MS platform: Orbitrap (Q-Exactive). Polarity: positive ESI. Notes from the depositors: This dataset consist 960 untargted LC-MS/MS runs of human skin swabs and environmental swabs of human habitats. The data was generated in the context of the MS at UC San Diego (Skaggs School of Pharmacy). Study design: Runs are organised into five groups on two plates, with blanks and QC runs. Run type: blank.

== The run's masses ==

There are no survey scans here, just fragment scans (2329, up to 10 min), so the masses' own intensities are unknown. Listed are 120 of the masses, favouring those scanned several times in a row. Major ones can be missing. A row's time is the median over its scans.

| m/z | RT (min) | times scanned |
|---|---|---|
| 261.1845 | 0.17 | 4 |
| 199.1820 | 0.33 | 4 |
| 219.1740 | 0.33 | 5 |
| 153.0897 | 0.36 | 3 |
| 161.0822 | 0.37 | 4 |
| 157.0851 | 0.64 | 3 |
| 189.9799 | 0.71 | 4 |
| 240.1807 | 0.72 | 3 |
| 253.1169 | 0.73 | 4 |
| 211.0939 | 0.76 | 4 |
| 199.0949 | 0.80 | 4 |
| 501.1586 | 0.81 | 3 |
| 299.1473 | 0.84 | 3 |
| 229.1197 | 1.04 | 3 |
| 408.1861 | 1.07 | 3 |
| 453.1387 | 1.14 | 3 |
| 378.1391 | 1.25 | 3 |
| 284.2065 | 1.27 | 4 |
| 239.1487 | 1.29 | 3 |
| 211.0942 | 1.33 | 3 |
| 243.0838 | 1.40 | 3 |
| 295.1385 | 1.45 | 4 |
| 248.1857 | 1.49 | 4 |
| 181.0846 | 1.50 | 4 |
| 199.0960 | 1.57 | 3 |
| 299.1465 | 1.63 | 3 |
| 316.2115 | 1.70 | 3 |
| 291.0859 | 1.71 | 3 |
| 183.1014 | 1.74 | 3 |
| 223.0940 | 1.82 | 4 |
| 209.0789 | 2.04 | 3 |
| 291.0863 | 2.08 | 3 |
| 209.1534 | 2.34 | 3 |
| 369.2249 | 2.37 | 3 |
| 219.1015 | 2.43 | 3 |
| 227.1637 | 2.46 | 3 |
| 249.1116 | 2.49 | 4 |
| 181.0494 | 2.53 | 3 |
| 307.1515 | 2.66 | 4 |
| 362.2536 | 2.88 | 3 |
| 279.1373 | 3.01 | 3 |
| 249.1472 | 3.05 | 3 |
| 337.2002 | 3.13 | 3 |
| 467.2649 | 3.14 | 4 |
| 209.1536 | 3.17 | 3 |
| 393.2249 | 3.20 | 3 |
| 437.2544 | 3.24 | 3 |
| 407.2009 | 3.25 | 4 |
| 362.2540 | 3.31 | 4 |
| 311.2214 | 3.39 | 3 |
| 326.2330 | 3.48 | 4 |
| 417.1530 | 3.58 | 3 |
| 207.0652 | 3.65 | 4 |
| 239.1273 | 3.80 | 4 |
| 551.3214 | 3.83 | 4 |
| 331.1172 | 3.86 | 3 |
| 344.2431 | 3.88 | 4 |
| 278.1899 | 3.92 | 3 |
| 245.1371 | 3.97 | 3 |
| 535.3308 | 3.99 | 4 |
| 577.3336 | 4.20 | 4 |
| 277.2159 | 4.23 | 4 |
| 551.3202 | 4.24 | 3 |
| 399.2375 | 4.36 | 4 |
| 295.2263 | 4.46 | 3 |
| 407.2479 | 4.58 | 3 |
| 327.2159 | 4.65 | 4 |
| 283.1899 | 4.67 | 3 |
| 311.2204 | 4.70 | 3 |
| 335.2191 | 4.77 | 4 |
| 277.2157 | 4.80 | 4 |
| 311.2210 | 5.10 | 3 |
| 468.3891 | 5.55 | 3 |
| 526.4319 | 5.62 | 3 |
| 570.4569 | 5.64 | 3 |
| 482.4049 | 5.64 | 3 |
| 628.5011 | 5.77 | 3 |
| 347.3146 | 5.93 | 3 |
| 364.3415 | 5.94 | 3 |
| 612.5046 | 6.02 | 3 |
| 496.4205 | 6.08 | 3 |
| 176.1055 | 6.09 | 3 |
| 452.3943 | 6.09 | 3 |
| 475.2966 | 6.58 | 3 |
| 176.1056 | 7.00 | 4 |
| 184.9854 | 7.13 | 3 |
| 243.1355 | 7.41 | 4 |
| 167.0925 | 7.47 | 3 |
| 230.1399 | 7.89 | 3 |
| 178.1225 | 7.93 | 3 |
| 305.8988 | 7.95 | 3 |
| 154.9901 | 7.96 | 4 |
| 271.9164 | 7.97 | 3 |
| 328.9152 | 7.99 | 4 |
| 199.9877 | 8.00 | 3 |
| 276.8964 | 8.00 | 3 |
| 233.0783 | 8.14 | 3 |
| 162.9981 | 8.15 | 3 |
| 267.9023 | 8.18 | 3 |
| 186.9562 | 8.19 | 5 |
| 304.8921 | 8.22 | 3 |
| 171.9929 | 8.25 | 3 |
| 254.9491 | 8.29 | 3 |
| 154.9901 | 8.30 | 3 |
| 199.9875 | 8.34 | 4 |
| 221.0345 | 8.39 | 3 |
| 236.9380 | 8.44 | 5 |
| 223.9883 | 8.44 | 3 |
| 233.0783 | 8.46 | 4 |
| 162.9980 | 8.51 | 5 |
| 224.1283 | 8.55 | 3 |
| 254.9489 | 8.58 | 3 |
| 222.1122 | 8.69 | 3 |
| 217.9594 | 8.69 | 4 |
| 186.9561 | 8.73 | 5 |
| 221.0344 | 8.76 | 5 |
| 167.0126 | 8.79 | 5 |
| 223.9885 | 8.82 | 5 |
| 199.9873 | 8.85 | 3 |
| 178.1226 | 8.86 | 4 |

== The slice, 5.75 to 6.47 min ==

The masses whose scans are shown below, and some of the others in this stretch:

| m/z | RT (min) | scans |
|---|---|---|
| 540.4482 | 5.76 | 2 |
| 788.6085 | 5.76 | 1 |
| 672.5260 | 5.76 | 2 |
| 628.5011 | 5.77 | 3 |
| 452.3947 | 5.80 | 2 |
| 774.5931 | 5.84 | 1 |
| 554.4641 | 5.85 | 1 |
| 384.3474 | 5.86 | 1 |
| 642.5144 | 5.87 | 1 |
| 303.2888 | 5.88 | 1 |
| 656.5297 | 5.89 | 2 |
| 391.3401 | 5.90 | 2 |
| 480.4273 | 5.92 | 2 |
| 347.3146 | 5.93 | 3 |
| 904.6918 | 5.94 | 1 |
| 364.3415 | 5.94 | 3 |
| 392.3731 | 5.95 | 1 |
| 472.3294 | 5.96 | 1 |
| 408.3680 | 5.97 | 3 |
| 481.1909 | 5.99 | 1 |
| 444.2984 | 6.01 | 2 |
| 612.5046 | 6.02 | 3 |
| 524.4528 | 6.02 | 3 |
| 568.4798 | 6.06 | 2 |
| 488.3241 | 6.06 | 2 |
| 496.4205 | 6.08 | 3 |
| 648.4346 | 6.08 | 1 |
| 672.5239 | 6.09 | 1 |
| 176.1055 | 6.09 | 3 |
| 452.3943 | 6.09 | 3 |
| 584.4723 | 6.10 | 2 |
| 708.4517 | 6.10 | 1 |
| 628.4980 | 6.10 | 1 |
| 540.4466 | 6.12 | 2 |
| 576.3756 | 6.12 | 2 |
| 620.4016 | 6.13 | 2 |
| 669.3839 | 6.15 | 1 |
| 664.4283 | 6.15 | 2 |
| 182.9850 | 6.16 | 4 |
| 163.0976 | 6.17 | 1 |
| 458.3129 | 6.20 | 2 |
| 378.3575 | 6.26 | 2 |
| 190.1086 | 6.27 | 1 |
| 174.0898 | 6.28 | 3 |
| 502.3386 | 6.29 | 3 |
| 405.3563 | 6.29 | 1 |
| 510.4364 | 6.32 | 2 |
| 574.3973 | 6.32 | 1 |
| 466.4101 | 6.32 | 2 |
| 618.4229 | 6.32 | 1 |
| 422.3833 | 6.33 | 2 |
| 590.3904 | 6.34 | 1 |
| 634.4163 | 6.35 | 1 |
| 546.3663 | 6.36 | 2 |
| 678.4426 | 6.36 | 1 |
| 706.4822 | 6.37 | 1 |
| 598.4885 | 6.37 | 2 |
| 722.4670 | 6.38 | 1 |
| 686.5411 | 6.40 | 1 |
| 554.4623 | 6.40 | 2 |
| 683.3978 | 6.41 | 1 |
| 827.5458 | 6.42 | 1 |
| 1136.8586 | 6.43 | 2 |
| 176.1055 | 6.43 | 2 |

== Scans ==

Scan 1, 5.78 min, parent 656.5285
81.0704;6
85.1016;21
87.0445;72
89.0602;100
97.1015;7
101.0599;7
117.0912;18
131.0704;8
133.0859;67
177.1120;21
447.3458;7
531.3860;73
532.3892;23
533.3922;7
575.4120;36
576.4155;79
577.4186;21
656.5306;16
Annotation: Ion C34H74NO10+, likely [M+NH4]+ of C34H70O10; structure open. Likely class: Organooxygen compounds. This scan alone may not settle the call.
Possible structures for C34H70O10 [M+NH4]+ (probability): CCCCCCCCCCCCCCCCOCCOCCOCCOCCOCCOCCOCCOCCOCCO (0.37) | other (0.63)

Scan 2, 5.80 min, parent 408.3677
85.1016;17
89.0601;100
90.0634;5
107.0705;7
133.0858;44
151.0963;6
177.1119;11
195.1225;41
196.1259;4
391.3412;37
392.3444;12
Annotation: Mass differences fit NH3 to 391.3412. Assigned ions: 391.3412 C22H47O5+, 195.1225 C8H19O5+, 85.1016 C6H13+. Tentatively 2-[2-[2-(2-tetradecoxyethoxy)ethoxy]ethoxy]ethanol, CCCCCCCCCCCCCCOCCOCCOCCOCCO or a related isomer (C22H46O5, [M+NH4]+). Likely class: Organooxygen compounds.

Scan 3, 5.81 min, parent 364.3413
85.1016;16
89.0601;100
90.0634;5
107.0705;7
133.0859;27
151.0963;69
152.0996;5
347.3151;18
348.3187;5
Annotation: Mass differences fit NH3 to 347.3151. Fragments: 347.3151 C20H43O4+, 151.0963 C6H15O4+, 85.1016 C6H13+. Tentatively 2-[2-(2-tetradecoxyethoxy)ethoxy]ethanol, CCCCCCCCCCCCCCOCCOCCOCCO or a related isomer (C20H42O4, [M+NH4]+). Likely class: Organooxygen compounds.

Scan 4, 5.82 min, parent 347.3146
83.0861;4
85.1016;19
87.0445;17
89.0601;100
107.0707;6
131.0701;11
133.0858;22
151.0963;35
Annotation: Appears at about the same time as scan 3, and together they fit one molecule, C20H42O4, as [M+NH4]+ there and [M+H]+ here. Likely 2-[2-(2-tetradecoxyethoxy)ethoxy]ethanol, CCCCCCCCCCCCCCOCCOCCOCCO or a close isomer (C20H42O4, [M+H]+).

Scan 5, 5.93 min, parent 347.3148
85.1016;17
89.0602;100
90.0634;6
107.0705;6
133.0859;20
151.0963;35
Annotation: Comes out with scan 3, and the two masses fit one molecule, C20H42O4, as [M+NH4]+ there and [M+H]+ here. The ion is then C20H43O4+.

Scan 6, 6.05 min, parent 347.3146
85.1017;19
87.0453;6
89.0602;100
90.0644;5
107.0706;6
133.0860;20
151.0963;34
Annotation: This mass peaks at the same time as that of scan 3, and together they fit one molecule, C20H42O4, as [M+NH4]+ there and [M+H]+ here. So this ion is probably C20H43O4+.

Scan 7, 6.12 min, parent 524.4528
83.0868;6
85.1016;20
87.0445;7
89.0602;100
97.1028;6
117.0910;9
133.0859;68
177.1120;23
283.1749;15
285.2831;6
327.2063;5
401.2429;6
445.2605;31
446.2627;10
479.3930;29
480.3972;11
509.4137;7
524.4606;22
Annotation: Fragment formulas: 479.3930 C26H55O7+, 283.1749 C12H27O7+, 117.0910 C6H13O2+, 87.0445 C4H7O2+, 85.1016 C6H13+. Ion C28H62NO7+, likely [M+NH4]+ of C28H58O7; structure open. Likely class: Organooxygen compounds.
Possible structures for C28H58O7 [M+NH4]+ (probability): CCCCCCCCCCCCCCCCOCCOCCOCCOCCOCCOCCO (0.44) | other (0.56)

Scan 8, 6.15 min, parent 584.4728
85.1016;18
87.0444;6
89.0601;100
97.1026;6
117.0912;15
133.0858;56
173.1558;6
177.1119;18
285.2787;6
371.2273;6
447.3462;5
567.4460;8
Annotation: Peaks explained: 177.1119 C8H17O4+, 133.0858 C6H13O3+, 89.0601 C4H9O2+. Composition C30H66NO9+; not identified further.

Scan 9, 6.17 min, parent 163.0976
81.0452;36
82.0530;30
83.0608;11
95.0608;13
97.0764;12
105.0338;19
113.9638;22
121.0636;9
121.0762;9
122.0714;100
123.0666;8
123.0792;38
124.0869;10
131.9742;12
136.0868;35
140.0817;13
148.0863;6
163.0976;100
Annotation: Fragment formulas: 122.0714 C6H8N3+, 81.0452 C4H5N2+. Composition C8H11N4+; not identified further.

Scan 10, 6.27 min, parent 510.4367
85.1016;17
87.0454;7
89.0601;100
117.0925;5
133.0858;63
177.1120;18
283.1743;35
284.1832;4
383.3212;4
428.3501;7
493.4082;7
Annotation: Fragment formulas: 493.4082 C27H57O7+, 283.1743 C12H27O7+, 85.1016 C6H13+. Ion C27H60NO7+, likely [M+NH4]+ of C27H56O7; structure open. Likely class: Organooxygen compounds.
Possible structures for C27H56O7 [M+NH4]+ (probability): CCCCCCCCCCCCCCCOCCOCCOCCOCCOCCOCCO (0.50) | other (0.50)

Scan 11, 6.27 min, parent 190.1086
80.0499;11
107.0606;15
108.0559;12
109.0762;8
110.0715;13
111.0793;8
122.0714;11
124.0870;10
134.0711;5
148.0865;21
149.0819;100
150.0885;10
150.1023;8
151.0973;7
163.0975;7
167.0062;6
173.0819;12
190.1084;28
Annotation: Peaks explained: 149.0819 C7H9N4+, 148.0865 C8H10N3+, 107.0606 C6H7N2+. Composition C9H12N5+; not identified further.

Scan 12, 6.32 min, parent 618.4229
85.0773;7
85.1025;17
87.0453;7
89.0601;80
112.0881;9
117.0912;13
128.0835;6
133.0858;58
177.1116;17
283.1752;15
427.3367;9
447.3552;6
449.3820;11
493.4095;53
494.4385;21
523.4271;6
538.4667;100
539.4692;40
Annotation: Mass differences fit SO3 to 538.4667. Low-mass fragments fit 133.0858 C6H13O3+, 117.0912 C6H13O2+, 89.0601 C4H9O2+.

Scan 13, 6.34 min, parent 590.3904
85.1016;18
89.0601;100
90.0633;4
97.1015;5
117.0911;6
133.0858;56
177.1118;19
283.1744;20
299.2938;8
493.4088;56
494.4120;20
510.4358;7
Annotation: Assigned ions: 493.4088 C27H57O7+, 89.0601 C4H9O2+. Tentative composition C27H60NO10S+.
Possible structures for C27H56O10S [M+NH4]+ (probability): CCCCCCCCCCCCCCCOCCOCCOCCOCCOCCOCCOS(=O)(=O)O (0.49) | other (0.51)

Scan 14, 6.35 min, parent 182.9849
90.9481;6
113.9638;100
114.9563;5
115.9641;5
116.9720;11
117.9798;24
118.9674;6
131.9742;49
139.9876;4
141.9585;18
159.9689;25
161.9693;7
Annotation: Likely inorganic or metal-containing ion.

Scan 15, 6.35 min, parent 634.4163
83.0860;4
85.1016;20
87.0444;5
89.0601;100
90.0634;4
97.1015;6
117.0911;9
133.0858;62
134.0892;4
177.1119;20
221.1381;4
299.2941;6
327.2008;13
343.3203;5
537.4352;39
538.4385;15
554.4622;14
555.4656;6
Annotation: Mass differences fit SO3 to 554.4622. Assigned ions: 537.4352 C29H61O8+, 327.2008 C14H31O8+, 177.1119 C8H17O4+, 133.0858 C6H13O3+, 89.0601 C4H9O2+, 85.1016 C6H13+. Ion C29H64NO11S+, likely [M+NH4]+ of C29H60O11S; structure open.
Possible structures for C29H60O11S [M+NH4]+ (probability): CCCCCCCCCCCCCCCOCCOCCOCCOCCOCCOCCOCCOS(=O)(=O)O (in silico) (0.15) | other (0.85)

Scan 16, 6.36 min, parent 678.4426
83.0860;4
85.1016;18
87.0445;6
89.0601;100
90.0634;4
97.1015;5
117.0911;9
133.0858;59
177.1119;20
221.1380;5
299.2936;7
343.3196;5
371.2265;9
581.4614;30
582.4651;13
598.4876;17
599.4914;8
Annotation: Mass differences fit SO3 to 598.4876. Assigned ions: 581.4614 C31H65O9+, 133.0858 C6H13O3+, 89.0601 C4H9O2+. Ion C31H68NO12S+, likely [M+NH4]+ of C31H64O12S; structure open.
Possible structures for C31H64O12S [M+NH4]+ (probability): CCCCCCCCCCCCCCCOCCOCCOCCOCCOCCOCCOCCOCCOS(=O)(=O)O (in silico) (0.17) | other (0.83)

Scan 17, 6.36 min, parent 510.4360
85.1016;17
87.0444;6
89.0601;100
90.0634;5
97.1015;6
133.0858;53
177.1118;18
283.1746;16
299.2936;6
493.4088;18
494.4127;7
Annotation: Mass differences fit NH3 to 493.4088. Assigned product ions: 493.4088 C27H57O7+, 283.1746 C12H27O7+, 87.0444 C4H7O2+, 85.1016 C6H13+. Tentatively CCCCCCCCCCCCCCCOCCOCCOCCOCCOCCOCCO or a related isomer (C27H56O7, [M+NH4]+).

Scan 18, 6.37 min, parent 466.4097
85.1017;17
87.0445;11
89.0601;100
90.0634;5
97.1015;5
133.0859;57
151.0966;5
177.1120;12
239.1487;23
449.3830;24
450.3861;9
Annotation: Mass differences fit NH3 to 449.3830. Fragments: 449.3830 C25H53O6+, 239.1487 C10H23O6+. Tentatively CCCCCCCCCCCCCCCOCCOCCOCCOCCOCCO or a related isomer (C25H52O6, [M+NH4]+). Likely class: Organooxygen compounds.

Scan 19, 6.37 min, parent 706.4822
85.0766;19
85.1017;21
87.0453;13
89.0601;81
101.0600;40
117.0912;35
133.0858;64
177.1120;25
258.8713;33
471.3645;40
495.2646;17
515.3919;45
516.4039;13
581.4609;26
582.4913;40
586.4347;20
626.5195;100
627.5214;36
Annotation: Low-mass fragments fit 133.0858 C6H13O3+, 117.0912 C6H13O2+, 101.0600 C5H9O2+, 89.0601 C4H9O2+, 85.1017 C6H13+.

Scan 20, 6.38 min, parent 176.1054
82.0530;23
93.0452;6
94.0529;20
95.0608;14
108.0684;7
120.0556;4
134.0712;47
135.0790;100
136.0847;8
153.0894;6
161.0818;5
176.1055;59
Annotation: Low-mass fragments fit 134.0712 C7H8N3+.

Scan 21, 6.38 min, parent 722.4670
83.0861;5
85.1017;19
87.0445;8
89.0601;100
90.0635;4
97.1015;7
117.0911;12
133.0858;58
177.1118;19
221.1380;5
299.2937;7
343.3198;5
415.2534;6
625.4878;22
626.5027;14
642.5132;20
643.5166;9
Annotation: Mass differences fit SO3 to 642.5132. Low-mass fragments fit 133.0858 C6H13O3+, 117.0911 C6H13O2+, 89.0601 C4H9O2+, 87.0445 C4H7O2+, 85.1017 C6H13+.

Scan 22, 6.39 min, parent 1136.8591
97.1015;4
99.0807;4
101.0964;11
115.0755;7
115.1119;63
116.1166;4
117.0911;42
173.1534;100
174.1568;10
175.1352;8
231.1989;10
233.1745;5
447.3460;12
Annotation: Low-mass fragments fit 117.0911 C6H13O2+, 115.1119 C7H15O+, 115.0755 C6H11O2+, 101.0964 C6H13O+.

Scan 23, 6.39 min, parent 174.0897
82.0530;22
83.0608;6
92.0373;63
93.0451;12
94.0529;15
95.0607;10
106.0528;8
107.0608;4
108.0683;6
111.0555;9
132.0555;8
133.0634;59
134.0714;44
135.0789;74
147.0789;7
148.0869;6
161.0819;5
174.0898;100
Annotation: Low-mass fragments fit 134.0714 C7H8N3+, 132.0555 C7H6N3+, 107.0608 C6H7N2+, 95.0607 C5H7N2+, 83.0608 C4H7N2+.

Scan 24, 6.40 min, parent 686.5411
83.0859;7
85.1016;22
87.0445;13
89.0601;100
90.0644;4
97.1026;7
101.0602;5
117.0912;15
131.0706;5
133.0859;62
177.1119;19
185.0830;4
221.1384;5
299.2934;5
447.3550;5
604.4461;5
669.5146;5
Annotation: Peaks explained: 133.0859 C6H13O3+, 89.0601 C4H9O2+. Tentatively CCCCCCCCCCCCCCCOCCOCCOCCOCCOCCOCCOCCOCCOCCOCCO or a related isomer (C35H72O11, [M+NH4]+). Likely class: Organooxygen compounds.

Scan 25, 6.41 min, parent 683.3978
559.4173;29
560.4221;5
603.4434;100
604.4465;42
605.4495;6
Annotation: Elutes with scan 16, and the two masses fit one molecule, C31H64O12S, as [M+NH4]+ there and [M+Na]+ here. That would make the ion C31H64NaO12S+.
Possible structures for C31H64O12S [M+Na]+ (probability): CCCCCCCCCCCCCCCOCCOCCOCCOCCOCCOCCOCCOCCOS(=O)(=O)O (in silico) (0.21) | other (0.79)

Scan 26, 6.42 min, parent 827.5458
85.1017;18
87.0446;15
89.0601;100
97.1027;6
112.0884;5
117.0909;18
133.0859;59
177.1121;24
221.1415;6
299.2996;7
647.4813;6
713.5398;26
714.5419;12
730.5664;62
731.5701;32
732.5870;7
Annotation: Low-mass fragments fit 133.0859 C6H13O3+, 117.0909 C6H13O2+, 89.0601 C4H9O2+, 87.0446 C4H7O2+, 85.1017 C6H13+.

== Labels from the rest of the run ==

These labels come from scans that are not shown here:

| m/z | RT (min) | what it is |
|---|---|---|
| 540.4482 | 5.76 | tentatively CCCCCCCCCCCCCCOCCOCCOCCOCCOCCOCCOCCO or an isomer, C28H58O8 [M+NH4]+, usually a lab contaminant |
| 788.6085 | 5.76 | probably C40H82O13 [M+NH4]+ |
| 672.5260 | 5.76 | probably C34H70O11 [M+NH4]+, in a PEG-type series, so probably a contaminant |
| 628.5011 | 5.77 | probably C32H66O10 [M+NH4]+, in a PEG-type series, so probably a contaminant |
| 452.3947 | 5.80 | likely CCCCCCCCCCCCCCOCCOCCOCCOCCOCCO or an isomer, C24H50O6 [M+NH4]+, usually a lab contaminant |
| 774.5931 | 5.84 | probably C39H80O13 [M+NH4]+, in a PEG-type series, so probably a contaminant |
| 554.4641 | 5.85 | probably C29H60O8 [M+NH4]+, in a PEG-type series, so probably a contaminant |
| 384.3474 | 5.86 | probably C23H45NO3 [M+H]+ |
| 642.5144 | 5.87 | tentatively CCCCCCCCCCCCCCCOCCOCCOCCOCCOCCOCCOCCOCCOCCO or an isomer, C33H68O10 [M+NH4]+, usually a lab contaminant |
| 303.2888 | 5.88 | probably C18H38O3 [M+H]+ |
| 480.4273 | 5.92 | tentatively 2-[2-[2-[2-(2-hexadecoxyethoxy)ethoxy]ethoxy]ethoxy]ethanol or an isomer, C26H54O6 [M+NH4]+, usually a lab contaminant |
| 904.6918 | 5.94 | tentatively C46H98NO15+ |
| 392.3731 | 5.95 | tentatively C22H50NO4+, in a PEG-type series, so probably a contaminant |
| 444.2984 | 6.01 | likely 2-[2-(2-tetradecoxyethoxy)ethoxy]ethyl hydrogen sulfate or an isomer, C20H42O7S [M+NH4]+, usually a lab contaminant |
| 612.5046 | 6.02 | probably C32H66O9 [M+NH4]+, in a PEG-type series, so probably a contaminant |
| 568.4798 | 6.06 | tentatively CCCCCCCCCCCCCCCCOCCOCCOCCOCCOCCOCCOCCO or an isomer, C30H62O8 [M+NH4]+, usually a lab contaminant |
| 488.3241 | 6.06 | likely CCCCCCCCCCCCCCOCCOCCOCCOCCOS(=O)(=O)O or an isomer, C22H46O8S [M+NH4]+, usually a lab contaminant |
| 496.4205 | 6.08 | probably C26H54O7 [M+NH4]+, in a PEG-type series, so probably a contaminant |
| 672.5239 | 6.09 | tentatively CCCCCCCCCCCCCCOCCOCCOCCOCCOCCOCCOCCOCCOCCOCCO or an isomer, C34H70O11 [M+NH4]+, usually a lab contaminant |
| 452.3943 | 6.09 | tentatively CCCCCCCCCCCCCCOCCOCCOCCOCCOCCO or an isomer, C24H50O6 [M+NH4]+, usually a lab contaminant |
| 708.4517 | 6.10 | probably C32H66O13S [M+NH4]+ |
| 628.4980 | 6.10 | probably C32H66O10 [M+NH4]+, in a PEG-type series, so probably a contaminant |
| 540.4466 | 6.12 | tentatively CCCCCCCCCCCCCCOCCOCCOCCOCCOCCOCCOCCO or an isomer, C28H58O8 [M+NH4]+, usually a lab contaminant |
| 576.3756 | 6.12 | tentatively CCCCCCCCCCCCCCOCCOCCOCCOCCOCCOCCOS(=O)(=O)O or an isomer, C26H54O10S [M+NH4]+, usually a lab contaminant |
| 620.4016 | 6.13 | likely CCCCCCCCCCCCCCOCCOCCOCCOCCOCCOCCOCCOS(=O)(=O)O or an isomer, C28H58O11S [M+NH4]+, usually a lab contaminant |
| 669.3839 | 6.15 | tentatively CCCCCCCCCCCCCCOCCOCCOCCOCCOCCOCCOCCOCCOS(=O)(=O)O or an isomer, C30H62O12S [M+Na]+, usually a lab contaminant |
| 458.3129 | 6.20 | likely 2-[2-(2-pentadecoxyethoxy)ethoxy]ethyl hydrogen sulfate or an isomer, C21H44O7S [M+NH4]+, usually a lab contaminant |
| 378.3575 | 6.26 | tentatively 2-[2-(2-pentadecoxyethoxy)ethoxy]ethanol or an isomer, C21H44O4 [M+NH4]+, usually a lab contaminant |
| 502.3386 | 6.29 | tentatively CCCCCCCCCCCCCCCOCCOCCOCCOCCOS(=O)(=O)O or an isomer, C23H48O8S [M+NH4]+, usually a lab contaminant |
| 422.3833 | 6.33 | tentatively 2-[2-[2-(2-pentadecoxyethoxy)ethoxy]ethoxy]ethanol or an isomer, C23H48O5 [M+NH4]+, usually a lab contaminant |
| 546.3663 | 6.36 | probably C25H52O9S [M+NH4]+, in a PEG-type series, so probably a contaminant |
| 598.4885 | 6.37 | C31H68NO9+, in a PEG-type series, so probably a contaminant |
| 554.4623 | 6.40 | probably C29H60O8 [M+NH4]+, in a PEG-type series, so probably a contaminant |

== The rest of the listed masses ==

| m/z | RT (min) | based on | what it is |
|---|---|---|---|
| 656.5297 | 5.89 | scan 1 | probably C34H70O10 [M+NH4]+, in a PEG-type series, so probably a contaminant |
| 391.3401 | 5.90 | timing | probably [M+H]+ of the molecule that gives 408.3680 (C22H46O5), usually a lab contaminant |
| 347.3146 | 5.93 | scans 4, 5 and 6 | likely 2-[2-(2-tetradecoxyethoxy)ethoxy]ethanol or an isomer, C20H42O4 [M+H]+, usually a lab contaminant |
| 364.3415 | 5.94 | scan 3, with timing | probably [M+NH4]+ of the molecule that gives 347.3146 (likely 2-[2-(2-tetradecoxyethoxy)ethoxy]ethanol or an isomer), usually a lab contaminant |
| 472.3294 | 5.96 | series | likely a PEG-type polymer or detergent, in a series 44.026 Da apart in neutral mass |
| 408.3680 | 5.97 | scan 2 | tentatively 2-[2-[2-(2-tetradecoxyethoxy)ethoxy]ethoxy]ethanol or an isomer, C22H46O5 [M+NH4]+, usually a lab contaminant |
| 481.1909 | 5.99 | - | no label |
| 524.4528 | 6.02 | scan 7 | probably C28H58O7 [M+NH4]+, in a PEG-type series, so probably a contaminant |
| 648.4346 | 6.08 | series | likely a PEG-type polymer or detergent, in a series 44.026 Da apart in neutral mass |
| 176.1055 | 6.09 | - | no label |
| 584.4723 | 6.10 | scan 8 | C30H66NO9+, in a PEG-type series, so probably a contaminant |
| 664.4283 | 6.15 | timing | probably [M+NH4]+ of the molecule that gives 669.3839 (C30H62O12S), usually a lab contaminant |
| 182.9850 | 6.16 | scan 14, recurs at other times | probably an inorganic or metal-containing ion (perhaps background, or a peak's tail) |
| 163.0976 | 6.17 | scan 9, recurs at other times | C8H11N4+ (perhaps background, or a peak's tail) |
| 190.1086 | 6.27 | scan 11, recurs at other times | C9H12N5+ (perhaps background, or a peak's tail) |
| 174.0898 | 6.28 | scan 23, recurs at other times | no label (perhaps background, or a peak's tail) |
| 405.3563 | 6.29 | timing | probably [M+H]+ of the molecule that gives 422.3833 (C23H48O5), usually a lab contaminant |
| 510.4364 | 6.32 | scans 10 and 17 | tentatively CCCCCCCCCCCCCCCOCCOCCOCCOCCOCCOCCO or an isomer, C27H56O7 [M+NH4]+, usually a lab contaminant |
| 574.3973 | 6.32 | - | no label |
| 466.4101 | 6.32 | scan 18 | tentatively CCCCCCCCCCCCCCCOCCOCCOCCOCCOCCO or an isomer, C25H52O6 [M+NH4]+, usually a lab contaminant |
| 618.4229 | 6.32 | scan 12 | no label |
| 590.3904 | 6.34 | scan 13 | tentatively C27H60NO10S+, in a PEG-type series, so probably a contaminant |
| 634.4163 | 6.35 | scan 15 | probably C29H60O11S [M+NH4]+, in a PEG-type series, so probably a contaminant |
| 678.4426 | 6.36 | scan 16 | probably C31H64O12S [M+NH4]+, in a PEG-type series, so probably a contaminant |
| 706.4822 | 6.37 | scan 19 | no label |
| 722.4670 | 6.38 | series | likely a PEG-type polymer or detergent, in a series 44.026 Da apart in neutral mass |
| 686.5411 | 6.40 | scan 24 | tentatively CCCCCCCCCCCCCCCOCCOCCOCCOCCOCCOCCOCCOCCOCCOCCO or an isomer, C35H72O11 [M+NH4]+, usually a lab contaminant |
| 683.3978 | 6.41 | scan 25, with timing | probably [M+Na]+ of the molecule that gives 678.4426 (C31H64O12S), in a PEG-type series, so probably a contaminant |
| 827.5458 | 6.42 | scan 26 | no label |
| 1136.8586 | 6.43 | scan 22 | no label |
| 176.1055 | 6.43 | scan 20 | no label |

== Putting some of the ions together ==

- At 5.93 min, 2 masses probably come from one molecule, likely 2-[2-(2-tetradecoxyethoxy)ethoxy]ethanol or an isomer (C20H42O4), usually a lab contaminant: 347.3146 [M+H]+ and 364.3415 [M+NH4]+.
- At 5.97 min, 2 masses probably come from one molecule, tentatively 2-[2-[2-(2-tetradecoxyethoxy)ethoxy]ethoxy]ethanol or an isomer (C22H46O5), usually a lab contaminant: 408.3680 [M+NH4]+ and 391.3401 [M+H]+.
- At 6.15 min, 2 masses probably come from one molecule, tentatively CCCCCCCCCCCCCCOCCOCCOCCOCCOCCOCCOCCOCCOS(=O)(=O)O or an isomer (C30H62O12S), usually a lab contaminant: 669.3839 [M+Na]+ and 664.4283 [M+NH4]+.
- At 6.33 min, 2 masses probably come from one molecule, tentatively 2-[2-[2-(2-pentadecoxyethoxy)ethoxy]ethoxy]ethanol or an isomer (C23H48O5), usually a lab contaminant: 422.3833 [M+NH4]+ and 405.3563 [M+H]+.
- At 6.36 min, 2 masses probably come from one molecule, C31H64O12S, in a PEG-type series, so probably a contaminant: 678.4426 [M+NH4]+ and 683.3978 [M+Na]+.